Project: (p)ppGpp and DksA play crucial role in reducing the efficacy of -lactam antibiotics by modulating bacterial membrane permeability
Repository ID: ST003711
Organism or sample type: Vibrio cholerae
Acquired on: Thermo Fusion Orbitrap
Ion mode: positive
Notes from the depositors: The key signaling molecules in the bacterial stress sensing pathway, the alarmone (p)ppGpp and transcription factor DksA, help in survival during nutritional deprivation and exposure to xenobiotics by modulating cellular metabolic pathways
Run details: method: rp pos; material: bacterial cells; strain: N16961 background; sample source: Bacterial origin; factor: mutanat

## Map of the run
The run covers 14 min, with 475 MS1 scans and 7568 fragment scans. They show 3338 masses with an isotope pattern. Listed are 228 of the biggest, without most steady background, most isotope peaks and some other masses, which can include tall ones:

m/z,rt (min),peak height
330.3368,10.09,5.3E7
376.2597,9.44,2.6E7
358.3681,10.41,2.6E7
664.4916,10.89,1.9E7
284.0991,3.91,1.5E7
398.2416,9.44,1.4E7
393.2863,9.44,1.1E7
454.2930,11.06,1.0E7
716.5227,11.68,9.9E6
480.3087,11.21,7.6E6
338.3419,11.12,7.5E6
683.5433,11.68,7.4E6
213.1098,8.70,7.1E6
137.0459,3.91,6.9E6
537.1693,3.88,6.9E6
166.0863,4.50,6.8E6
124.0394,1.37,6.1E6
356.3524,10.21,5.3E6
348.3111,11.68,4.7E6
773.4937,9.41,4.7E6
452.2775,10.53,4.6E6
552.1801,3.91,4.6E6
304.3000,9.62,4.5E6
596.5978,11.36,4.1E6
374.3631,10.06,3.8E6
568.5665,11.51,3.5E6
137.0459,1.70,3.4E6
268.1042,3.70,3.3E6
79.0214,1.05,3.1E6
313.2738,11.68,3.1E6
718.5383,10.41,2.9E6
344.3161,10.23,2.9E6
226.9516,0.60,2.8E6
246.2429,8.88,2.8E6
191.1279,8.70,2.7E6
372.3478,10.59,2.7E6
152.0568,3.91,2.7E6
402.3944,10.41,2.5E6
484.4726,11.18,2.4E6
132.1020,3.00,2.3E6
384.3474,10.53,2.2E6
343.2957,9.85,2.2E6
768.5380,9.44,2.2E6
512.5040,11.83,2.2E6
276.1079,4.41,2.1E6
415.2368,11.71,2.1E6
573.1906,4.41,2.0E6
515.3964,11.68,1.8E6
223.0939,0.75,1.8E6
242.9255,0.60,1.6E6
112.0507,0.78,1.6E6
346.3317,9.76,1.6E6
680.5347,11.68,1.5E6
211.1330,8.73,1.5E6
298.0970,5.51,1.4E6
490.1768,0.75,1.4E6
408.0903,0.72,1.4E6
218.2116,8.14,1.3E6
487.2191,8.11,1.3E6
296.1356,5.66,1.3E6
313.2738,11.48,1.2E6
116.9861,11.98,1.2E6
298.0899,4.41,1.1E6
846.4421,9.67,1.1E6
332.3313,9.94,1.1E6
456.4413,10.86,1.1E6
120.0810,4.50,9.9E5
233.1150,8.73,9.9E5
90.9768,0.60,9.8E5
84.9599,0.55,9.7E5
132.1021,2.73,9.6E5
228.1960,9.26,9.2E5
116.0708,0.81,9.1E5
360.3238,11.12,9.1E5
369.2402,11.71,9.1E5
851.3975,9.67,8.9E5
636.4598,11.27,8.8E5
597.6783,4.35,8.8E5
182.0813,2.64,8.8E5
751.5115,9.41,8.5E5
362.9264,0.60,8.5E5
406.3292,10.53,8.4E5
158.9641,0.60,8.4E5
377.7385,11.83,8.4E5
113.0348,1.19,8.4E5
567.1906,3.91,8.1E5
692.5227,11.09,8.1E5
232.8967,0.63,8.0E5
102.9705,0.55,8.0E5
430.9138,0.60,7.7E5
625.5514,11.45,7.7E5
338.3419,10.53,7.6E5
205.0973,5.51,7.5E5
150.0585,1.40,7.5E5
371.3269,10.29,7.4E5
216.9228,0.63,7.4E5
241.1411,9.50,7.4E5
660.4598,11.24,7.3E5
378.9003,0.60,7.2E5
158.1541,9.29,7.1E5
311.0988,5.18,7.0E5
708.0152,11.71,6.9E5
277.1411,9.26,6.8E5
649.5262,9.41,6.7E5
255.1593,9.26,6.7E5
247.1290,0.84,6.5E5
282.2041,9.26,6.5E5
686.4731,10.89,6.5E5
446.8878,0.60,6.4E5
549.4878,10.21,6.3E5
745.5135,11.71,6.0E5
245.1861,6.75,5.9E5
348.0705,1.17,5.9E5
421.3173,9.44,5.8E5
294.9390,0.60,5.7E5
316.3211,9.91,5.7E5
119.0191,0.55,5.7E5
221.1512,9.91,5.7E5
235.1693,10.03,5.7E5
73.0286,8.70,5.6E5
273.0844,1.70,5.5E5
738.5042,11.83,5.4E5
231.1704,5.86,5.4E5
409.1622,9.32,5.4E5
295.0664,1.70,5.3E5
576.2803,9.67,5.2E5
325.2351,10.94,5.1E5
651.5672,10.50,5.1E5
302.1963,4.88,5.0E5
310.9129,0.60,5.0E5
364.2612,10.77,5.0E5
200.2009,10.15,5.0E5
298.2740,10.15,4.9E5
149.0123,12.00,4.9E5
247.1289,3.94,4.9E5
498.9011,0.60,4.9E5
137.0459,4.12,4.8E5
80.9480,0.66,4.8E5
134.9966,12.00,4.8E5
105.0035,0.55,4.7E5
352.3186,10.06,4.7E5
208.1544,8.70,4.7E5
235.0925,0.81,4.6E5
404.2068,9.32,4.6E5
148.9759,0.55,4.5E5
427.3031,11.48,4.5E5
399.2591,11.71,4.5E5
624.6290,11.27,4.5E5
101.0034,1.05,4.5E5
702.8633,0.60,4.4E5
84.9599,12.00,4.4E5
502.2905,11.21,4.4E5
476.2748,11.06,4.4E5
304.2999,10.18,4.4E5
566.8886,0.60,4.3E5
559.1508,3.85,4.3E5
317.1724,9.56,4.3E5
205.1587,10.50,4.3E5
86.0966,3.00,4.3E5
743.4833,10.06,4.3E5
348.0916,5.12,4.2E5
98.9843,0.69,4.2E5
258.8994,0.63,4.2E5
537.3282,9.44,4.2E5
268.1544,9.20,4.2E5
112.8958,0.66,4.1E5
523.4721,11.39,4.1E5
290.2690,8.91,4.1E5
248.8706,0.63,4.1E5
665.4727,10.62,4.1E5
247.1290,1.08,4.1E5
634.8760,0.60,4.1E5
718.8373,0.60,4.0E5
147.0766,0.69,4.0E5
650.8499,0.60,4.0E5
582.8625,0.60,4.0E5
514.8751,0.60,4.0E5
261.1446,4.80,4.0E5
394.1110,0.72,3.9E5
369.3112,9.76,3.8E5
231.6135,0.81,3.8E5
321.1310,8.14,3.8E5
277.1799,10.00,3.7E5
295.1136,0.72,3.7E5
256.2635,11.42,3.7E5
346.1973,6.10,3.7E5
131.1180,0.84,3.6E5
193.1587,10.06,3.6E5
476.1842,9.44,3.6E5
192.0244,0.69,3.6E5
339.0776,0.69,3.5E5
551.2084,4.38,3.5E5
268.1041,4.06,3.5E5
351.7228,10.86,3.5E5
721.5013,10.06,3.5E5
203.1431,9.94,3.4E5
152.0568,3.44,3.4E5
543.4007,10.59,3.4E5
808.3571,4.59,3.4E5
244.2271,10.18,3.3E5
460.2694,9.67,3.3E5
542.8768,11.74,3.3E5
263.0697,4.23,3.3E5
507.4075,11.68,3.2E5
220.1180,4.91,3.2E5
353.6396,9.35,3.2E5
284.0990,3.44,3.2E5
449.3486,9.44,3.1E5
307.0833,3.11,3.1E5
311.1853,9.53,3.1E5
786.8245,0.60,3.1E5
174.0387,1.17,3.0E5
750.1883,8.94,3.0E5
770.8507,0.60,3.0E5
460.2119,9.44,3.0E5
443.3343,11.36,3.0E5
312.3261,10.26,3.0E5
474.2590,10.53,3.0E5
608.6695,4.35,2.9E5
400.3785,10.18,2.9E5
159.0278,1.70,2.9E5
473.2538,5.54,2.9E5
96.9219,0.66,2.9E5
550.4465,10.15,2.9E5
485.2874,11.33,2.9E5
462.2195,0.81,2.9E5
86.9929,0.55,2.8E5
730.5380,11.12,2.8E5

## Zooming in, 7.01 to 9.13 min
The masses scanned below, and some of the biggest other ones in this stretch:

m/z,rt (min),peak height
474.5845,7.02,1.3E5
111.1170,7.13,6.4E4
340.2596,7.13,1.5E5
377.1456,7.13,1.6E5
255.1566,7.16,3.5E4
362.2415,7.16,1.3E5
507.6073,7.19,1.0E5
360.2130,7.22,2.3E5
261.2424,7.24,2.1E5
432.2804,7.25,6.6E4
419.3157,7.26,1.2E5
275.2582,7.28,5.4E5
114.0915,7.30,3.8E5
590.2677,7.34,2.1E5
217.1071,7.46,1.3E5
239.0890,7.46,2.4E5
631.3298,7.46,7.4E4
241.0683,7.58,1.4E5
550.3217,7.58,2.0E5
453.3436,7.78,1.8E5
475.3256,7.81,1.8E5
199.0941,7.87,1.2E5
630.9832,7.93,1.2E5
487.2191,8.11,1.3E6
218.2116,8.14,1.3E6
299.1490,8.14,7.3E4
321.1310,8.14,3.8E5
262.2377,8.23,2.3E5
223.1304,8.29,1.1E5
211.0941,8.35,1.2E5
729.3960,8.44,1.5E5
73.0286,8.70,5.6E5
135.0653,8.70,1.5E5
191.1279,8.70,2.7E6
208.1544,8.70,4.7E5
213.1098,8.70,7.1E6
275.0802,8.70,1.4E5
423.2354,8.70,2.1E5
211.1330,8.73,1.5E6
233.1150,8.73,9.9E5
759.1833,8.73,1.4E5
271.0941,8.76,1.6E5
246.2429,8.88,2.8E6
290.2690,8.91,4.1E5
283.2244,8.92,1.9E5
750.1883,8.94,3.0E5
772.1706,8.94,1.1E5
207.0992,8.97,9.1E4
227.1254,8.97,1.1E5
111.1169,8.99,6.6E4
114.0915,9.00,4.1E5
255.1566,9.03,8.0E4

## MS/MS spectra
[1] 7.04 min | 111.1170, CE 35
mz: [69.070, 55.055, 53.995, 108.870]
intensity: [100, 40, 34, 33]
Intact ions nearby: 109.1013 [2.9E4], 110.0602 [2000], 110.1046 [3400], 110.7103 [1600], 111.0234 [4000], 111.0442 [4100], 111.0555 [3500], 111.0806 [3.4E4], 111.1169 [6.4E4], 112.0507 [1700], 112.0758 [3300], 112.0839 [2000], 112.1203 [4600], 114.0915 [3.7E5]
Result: Ion formula C8H15+; adduct and structure open.
Fragment ions:
  55.055 C4H7+
  69.070 C5H9+

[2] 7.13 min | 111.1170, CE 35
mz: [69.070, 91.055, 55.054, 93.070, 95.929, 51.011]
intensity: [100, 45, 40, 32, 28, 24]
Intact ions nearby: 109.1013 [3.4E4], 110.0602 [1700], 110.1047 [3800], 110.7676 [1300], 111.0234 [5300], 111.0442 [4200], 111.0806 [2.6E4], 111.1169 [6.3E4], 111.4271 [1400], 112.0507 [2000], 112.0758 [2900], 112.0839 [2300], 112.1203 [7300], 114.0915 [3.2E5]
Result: Ion formula C8H15+; adduct and structure open.
Fragment ions:
  55.054 C4H7+
  69.070 C5H9+

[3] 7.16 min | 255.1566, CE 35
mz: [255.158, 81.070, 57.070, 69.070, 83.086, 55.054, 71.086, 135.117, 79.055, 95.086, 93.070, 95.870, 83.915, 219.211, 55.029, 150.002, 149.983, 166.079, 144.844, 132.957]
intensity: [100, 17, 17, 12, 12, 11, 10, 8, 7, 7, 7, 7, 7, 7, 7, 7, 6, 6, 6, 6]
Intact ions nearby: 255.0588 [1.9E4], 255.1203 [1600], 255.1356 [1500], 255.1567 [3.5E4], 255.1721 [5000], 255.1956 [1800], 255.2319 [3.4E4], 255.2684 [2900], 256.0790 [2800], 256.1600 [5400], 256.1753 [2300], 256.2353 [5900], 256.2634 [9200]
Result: Ion formula C12H24NaO4+; adduct and structure open. Another ion of the same compound would help confirm this.
Fragment ions:
  55.054 C4H7+
  57.070 C4H9+
  69.070 C5H9+
  71.086 C5H11+
  79.055 C6H7+
  81.070 C6H9+
  83.086 C6H11+
  93.070 C7H9+
  95.086 C7H11+
  135.117 C10H15+
  255.158 C12H24NaO4+ precursor

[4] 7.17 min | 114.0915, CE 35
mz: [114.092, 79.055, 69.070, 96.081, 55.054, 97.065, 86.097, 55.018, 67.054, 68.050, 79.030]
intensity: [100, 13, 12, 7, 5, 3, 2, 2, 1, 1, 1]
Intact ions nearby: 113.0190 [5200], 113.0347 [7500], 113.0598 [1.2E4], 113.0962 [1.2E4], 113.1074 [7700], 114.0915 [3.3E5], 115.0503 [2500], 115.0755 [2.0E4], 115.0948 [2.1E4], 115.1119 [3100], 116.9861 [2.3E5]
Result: Ion formula C6H12NO+; adduct and structure open.
Fragment ions:
  55.018 C3H3O+
  55.054 C4H7+
  67.054 C5H7+
  68.050 C4H6N+
  69.070 C5H9+
  79.055 C6H7+
  86.097 C5H12N+
  96.081 C6H10N+
  97.065 C6H9O+
  114.092 C6H12NO+ precursor

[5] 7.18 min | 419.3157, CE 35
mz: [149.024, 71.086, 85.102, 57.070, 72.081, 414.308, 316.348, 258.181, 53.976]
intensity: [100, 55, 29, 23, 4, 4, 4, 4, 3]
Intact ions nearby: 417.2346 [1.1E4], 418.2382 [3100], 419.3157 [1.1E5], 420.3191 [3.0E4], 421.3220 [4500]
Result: C26H43O4+ fits the precursor's mass; [M+H]+ of C26H42O4. Structure not assigned.
Fragment ions:
  57.070 C4H9+
  71.086 C5H11+
  85.102 C6H13+
  149.024 C8H5O3+

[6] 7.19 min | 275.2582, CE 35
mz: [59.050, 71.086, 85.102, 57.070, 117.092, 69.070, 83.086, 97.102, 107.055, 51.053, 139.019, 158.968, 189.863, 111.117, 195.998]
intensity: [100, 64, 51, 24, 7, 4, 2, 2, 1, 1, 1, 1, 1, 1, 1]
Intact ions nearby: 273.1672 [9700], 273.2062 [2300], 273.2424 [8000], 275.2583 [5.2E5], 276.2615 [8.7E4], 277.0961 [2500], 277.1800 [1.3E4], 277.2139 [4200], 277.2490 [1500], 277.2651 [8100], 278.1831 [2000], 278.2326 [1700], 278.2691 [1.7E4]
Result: C16H35O3+; most likely C16H34O3 as [M+H]+. No structure assigned.
Fragment ions:
  57.070 C4H9+
  59.050 C3H7O+
  69.070 C5H9+
  71.086 C5H11+
  85.102 C6H13+
  117.092 C6H13O2+
Chance of each structure for C16H34O3 [M+H]+:
  11% 1-(1-decoxypropan-2-yloxy)propan-2-ol, CCCCCCCCCCOCC(C)OCC(C)O
  8% CC(C)CCCC(C)CCOCC(C)OCC(C)O (in silico)
  81% other

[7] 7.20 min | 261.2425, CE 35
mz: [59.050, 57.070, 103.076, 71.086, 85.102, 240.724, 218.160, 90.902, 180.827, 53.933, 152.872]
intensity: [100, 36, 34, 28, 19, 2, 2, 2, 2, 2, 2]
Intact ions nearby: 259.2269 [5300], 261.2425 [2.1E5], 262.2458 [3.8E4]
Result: C15H33O3+; most likely C15H32O3 as [M+H]+. No structure assigned. Class: Organooxygen compounds.
Fragment ions:
  57.070 C4H9+
  59.050 C3H7O+
  71.086 C5H11+
  85.102 C6H13+
  103.076 C5H11O2+
Chance of each structure for C15H32O3 [M+H]+:
  45% 1-[2-(2-methoxyethoxy)ethoxy]decane, CCCCCCCCCCOCCOCCOC
  55% other

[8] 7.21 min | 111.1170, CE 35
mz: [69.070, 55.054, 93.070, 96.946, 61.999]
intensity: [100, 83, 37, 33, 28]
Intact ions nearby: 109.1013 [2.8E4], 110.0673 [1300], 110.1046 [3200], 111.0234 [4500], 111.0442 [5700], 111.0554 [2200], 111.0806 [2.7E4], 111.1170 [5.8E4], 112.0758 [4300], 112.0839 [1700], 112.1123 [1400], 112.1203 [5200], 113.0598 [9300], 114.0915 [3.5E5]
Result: Ion formula C8H15+; adduct and structure open.
Fragment ions:
  55.054 C4H7+
  69.070 C5H9+

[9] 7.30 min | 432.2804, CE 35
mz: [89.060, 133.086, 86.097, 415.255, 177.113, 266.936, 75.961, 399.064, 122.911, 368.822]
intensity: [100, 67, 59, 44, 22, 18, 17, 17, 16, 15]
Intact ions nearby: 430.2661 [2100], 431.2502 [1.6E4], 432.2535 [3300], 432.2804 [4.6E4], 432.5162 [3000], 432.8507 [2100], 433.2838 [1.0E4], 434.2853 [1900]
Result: Ion formula C18H42NO10+; adduct and structure open. Class: Organooxygen compounds.
Fragment ions:
  89.060 C4H9O2+
  133.086 C6H13O3+
  177.113 C8H17O4+
  415.255 C18H39O10+

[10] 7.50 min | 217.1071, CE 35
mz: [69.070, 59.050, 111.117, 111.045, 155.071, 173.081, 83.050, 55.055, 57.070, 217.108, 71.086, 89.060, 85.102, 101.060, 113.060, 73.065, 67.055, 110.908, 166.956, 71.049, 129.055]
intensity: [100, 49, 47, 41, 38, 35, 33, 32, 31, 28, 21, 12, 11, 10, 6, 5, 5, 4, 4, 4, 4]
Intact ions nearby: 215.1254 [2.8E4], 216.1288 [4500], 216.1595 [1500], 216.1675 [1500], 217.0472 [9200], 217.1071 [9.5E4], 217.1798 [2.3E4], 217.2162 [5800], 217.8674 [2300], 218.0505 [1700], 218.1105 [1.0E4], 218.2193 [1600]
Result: C10H17O5+; most likely C10H16O5 as [M+H]+. No structure assigned. This scan alone may not settle the call.
Fragment ions:
  55.055 C4H7+
  57.070 C4H9+
  59.050 C3H7O+
  67.055 C5H7+
  69.070 C5H9+
  71.086 C5H11+
  73.065 C4H9O+
  83.050 C5H7O+
  85.102 C6H13+
  89.060 C4H9O2+
  101.060 C5H9O2+
  111.045 C6H7O2+
  111.117 C8H15+
  113.060 C6H9O2+
  155.071 C8H11O3+
  173.081 C8H13O4+
  217.108 C10H17O5+ precursor
Chance of each structure:
  26% Lactone G (AA-DEG), O=C1CCCCC(=O)OCCOCCO1 as [M+H]+
  8% bis(2-hydroxyethyl) hexanedioate, O=C(CCCCC(=O)OCCO)OCCO as [M+H-H2O]+
  3% 6-[2-(2-hydroxyethoxy)ethoxy]-6-oxohexanoic acid, O=C(O)CCCCC(=O)OCCOCCO as [M+H-H2O]+
  63% other

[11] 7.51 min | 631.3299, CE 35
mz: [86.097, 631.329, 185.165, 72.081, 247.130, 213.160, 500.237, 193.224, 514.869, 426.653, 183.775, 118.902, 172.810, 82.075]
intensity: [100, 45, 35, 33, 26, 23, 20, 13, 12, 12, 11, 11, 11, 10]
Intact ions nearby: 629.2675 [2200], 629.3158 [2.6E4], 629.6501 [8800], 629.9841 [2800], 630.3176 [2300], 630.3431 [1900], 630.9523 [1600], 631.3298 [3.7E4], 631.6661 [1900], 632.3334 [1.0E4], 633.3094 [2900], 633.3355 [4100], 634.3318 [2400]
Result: C27H47N6O11+; most likely C27H46N6O11 as [M+H]+. No structure assigned. Class: Carboxylic acids and derivatives.
Fragment ions:
  72.081 C4H10N+
  86.097 C5H12N+
  185.165 C10H21N2O+
  213.160 C11H21N2O2+
  247.130 C10H19N2O5+
  500.237 C21H34N5O9+
  631.329 C27H47N6O11+ precursor

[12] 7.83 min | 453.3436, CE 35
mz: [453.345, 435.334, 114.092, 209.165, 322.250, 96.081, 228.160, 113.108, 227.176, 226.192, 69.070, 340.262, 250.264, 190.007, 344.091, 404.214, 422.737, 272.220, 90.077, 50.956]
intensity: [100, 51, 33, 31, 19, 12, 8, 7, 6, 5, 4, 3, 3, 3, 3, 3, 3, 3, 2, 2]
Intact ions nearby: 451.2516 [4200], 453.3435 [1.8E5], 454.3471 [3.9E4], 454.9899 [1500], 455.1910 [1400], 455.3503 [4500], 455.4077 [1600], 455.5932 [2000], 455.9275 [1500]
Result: Ion formula C24H45N4O4+; adduct and structure open. Class: Lactams.
Fragment ions:
  69.070 C5H9+
  96.081 C6H10N+
  113.108 C6H13N2+
  114.092 C6H12NO+
  209.165 C12H21N2O+
  226.192 C12H24N3O+
  227.176 C12H23N2O2+
  228.160 C12H22NO3+
  322.250 C18H32N3O2+
  340.262 C18H34N3O3+
  435.334 C24H43N4O3+
  453.345 C24H45N4O4+ precursor

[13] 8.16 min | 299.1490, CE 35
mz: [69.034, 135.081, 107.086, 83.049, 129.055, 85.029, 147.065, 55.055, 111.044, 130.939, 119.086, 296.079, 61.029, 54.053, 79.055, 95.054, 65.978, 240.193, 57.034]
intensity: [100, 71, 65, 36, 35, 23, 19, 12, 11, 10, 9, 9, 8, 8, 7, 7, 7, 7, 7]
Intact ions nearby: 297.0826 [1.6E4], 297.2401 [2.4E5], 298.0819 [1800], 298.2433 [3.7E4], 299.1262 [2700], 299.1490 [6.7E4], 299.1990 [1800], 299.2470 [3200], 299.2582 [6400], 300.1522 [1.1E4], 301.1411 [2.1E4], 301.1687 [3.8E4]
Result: C15H23O6+; most likely C15H22O6 as [M+H]+. No structure assigned.
Fragment ions:
  55.055 C4H7+
  57.034 C3H5O+
  61.029 C2H5O2+
  69.034 C4H5O+
  79.055 C6H7+
  83.049 C5H7O+
  85.029 C4H5O2+
  107.086 C8H11+
  111.044 C6H7O2+
  119.086 C9H11+
  129.055 C6H9O3+
  135.081 C9H11O+
  147.065 C6H11O4+
Chance of each structure for C15H22O6 [M+H]+:
  14% Cc1ccc(C2OCC(O)C(C(O)C(O)CO)O2)cc1C
  11% Cc1ccc(C2OC(CO)C(O)C(C(O)CO)O2)cc1C
  5% Cc1ccc(C2OCC(O)C(C(O)C(O)CO)O2)c(C)c1
  70% other

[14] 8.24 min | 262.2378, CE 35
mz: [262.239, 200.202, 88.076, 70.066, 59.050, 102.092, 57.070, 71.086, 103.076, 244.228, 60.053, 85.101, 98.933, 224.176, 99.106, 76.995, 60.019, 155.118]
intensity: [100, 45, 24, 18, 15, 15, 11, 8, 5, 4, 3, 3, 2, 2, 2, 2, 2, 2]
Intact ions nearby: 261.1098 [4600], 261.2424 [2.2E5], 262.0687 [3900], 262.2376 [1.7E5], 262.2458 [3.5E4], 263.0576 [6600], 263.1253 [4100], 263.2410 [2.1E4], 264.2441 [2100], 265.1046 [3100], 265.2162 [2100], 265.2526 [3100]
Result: Ion formula C14H32NO3+; adduct and structure open. Class: Organonitrogen compounds.
Fragment ions:
  57.070 C4H9+
  59.050 C3H7O+
  70.066 C4H8N+
  71.086 C5H11+
  85.101 C6H13+
  88.076 C4H10NO+
  102.092 C5H12NO+
  103.076 C5H11O2+
  200.202 C12H26NO+
  244.228 C14H30NO2+
  262.239 C14H32NO3+ precursor

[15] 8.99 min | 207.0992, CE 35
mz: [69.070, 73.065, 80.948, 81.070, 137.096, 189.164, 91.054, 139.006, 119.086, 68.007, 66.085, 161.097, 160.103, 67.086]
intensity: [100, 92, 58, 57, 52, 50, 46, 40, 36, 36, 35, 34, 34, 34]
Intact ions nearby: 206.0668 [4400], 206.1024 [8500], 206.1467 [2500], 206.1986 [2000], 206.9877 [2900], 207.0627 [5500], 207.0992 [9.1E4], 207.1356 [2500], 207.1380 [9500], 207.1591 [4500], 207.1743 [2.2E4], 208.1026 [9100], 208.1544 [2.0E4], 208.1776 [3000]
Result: Ion formula C10H16NaO3+; adduct and structure open. Another ion of the same compound would help confirm this.
Fragment ions:
  69.070 C5H9+
  73.065 C4H9O+
  81.070 C6H9+
  91.054 C7H7+
  119.086 C9H11+
  137.096 C9H13O+

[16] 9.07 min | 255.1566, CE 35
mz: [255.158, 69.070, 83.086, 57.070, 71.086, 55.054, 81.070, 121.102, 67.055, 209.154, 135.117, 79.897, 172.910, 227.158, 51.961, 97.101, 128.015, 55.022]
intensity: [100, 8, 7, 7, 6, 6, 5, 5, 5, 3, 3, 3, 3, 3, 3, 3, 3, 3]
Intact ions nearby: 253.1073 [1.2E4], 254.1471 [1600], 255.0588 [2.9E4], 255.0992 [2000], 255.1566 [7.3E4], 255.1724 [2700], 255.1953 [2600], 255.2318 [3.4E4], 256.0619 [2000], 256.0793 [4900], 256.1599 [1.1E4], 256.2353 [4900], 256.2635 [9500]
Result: Ion formula C12H24NaO4+; adduct and structure open. Another ion of the same compound would help confirm this.
Fragment ions:
  55.054 C4H7+
  57.070 C4H9+
  67.055 C5H7+
  69.070 C5H9+
  71.086 C5H11+
  81.070 C6H9+
  83.086 C6H11+
  97.101 C7H13+
  121.102 C9H13+
  135.117 C10H15+
  255.158 C12H24NaO4+ precursor

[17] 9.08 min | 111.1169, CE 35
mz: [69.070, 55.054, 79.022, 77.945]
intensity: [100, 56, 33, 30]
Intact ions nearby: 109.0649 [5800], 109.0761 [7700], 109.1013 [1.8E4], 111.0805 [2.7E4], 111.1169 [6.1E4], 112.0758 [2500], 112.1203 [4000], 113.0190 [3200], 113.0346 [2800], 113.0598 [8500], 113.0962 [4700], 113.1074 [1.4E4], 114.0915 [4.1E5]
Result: Ion formula C8H15+; adduct and structure open.
Fragment ions:
  55.054 C4H7+
  69.070 C5H9+

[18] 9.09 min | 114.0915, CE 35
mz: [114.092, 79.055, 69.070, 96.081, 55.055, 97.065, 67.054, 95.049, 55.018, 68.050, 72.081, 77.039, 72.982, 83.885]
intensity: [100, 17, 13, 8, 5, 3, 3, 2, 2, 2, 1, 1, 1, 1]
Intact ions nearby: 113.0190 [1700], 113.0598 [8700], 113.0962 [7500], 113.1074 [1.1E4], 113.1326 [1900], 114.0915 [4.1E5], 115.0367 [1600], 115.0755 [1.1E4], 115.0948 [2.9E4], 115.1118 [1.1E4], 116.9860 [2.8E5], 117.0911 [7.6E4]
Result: Ion formula C6H12NO+; adduct and structure open.
Fragment ions:
  55.018 C3H3O+
  55.055 C4H7+
  67.054 C5H7+
  68.050 C4H6N+
  69.070 C5H9+
  72.081 C4H10N+
  79.055 C6H7+
  96.081 C6H10N+
  97.065 C6H9O+
  114.092 C6H12NO+ precursor

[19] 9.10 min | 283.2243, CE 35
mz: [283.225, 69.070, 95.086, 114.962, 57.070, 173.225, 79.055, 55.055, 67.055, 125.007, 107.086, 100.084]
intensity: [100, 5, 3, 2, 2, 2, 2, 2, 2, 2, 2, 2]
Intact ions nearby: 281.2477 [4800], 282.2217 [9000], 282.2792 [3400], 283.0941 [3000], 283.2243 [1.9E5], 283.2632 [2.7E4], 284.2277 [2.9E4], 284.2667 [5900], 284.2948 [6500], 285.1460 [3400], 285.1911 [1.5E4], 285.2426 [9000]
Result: C15H32NaO3+; most likely C15H32O3 as [M+Na]+. No structure assigned. Class: Organooxygen compounds. Another ion of the same compound would help confirm this.
Fragment ions:
  55.055 C4H7+
  57.070 C4H9+
  67.055 C5H7+
  69.070 C5H9+
  79.055 C6H7+
  95.086 C7H11+
  107.086 C8H11+
  283.225 C15H32NaO3+ precursor

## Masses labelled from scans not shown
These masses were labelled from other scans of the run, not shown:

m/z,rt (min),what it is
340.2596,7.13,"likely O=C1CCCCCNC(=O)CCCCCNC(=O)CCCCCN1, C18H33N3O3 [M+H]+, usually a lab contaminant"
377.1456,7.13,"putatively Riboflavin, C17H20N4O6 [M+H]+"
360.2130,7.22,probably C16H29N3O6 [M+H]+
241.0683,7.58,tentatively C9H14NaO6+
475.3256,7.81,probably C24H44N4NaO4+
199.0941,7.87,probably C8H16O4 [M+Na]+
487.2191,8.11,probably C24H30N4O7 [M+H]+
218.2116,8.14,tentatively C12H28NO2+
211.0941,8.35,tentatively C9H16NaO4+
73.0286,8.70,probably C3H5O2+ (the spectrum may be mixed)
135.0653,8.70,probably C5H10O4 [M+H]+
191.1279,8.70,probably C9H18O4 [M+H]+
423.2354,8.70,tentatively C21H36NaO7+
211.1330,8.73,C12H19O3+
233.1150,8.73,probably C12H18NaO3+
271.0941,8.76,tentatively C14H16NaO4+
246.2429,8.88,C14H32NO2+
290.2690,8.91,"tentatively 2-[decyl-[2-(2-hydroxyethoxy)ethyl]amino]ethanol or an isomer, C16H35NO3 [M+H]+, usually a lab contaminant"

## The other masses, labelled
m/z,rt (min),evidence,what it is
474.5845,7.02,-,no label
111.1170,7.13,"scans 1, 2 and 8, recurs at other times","C8H15+ (perhaps background, or a peak's tail)"
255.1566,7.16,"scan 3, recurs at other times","probably C12H24NaO4+ (perhaps background, or a peak's tail)"
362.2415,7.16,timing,"probably [M+Na]+ of the molecule that gives 340.2596 (likely O=C1CCCCCNC(=O)CCCCCNC(=O)CCCCCN1), usually a lab contaminant"
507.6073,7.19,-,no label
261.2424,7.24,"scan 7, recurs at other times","probably C15H32O3 [M+H]+ (perhaps background, or a peak's tail)"
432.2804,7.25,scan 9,"C18H42NO10+, in a PEG-type series, so probably a contaminant"
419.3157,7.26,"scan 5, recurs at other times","probably C26H42O4 [M+H]+ (perhaps background, or a peak's tail)"
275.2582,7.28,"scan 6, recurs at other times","probably C16H34O3 [M+H]+ (perhaps background, or a peak's tail)"
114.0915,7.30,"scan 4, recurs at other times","C6H12NO+ (perhaps background, or a peak's tail)"
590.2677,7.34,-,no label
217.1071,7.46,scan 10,probably C10H16O5 [M+H]+
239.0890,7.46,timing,probably [M+Na]+ of the molecule that gives 217.1071 (C10H16O5)
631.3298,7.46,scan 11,probably C27H46N6O11 [M+H]+
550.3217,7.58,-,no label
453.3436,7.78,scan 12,C24H45N4O4+
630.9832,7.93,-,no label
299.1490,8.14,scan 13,probably C15H22O6 [M+H]+
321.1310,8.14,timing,probably [M+Na]+ of the molecule that gives 299.1490 (C15H22O6)
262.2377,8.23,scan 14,C14H32NO3+
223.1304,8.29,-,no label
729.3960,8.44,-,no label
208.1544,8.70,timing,probably [M+NH4]+ of the molecule that gives 191.1279 (C9H18O4)
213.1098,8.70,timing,probably [M+Na]+ of the molecule that gives 191.1279 (C9H18O4)
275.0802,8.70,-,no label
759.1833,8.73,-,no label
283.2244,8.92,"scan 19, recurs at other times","probably C15H32O3 [M+Na]+ (perhaps background, or a peak's tail)"
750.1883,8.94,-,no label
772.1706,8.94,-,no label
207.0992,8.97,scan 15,probably C10H16NaO3+
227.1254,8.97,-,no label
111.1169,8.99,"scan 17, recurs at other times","C8H15+ (perhaps background, or a peak's tail)"
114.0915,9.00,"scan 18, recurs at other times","C6H12NO+ (perhaps background, or a peak's tail)"
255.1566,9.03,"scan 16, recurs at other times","probably C12H24NaO4+ (perhaps background, or a peak's tail)"

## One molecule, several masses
- At 7.13 min, 2 masses probably come from one molecule, likely O=C1CCCCCNC(=O)CCCCCNC(=O)CCCCCN1 (C18H33N3O3), usually a lab contaminant: 340.2596 [M+H]+ and 362.2415 [M+Na]+.
- At 7.46 min, 2 masses probably come from one molecule, C10H16O5: 217.1071 [M+H]+ and 239.0890 [M+Na]+.
- At 8.14 min, 2 masses probably come from one molecule, C15H22O6: 299.1490 [M+H]+ and 321.1310 [M+Na]+.
- At 8.70 min, 3 masses probably come from one molecule, C9H18O4: 191.1279 [M+H]+, 213.1098 [M+Na]+ and 208.1544 [M+NH4]+.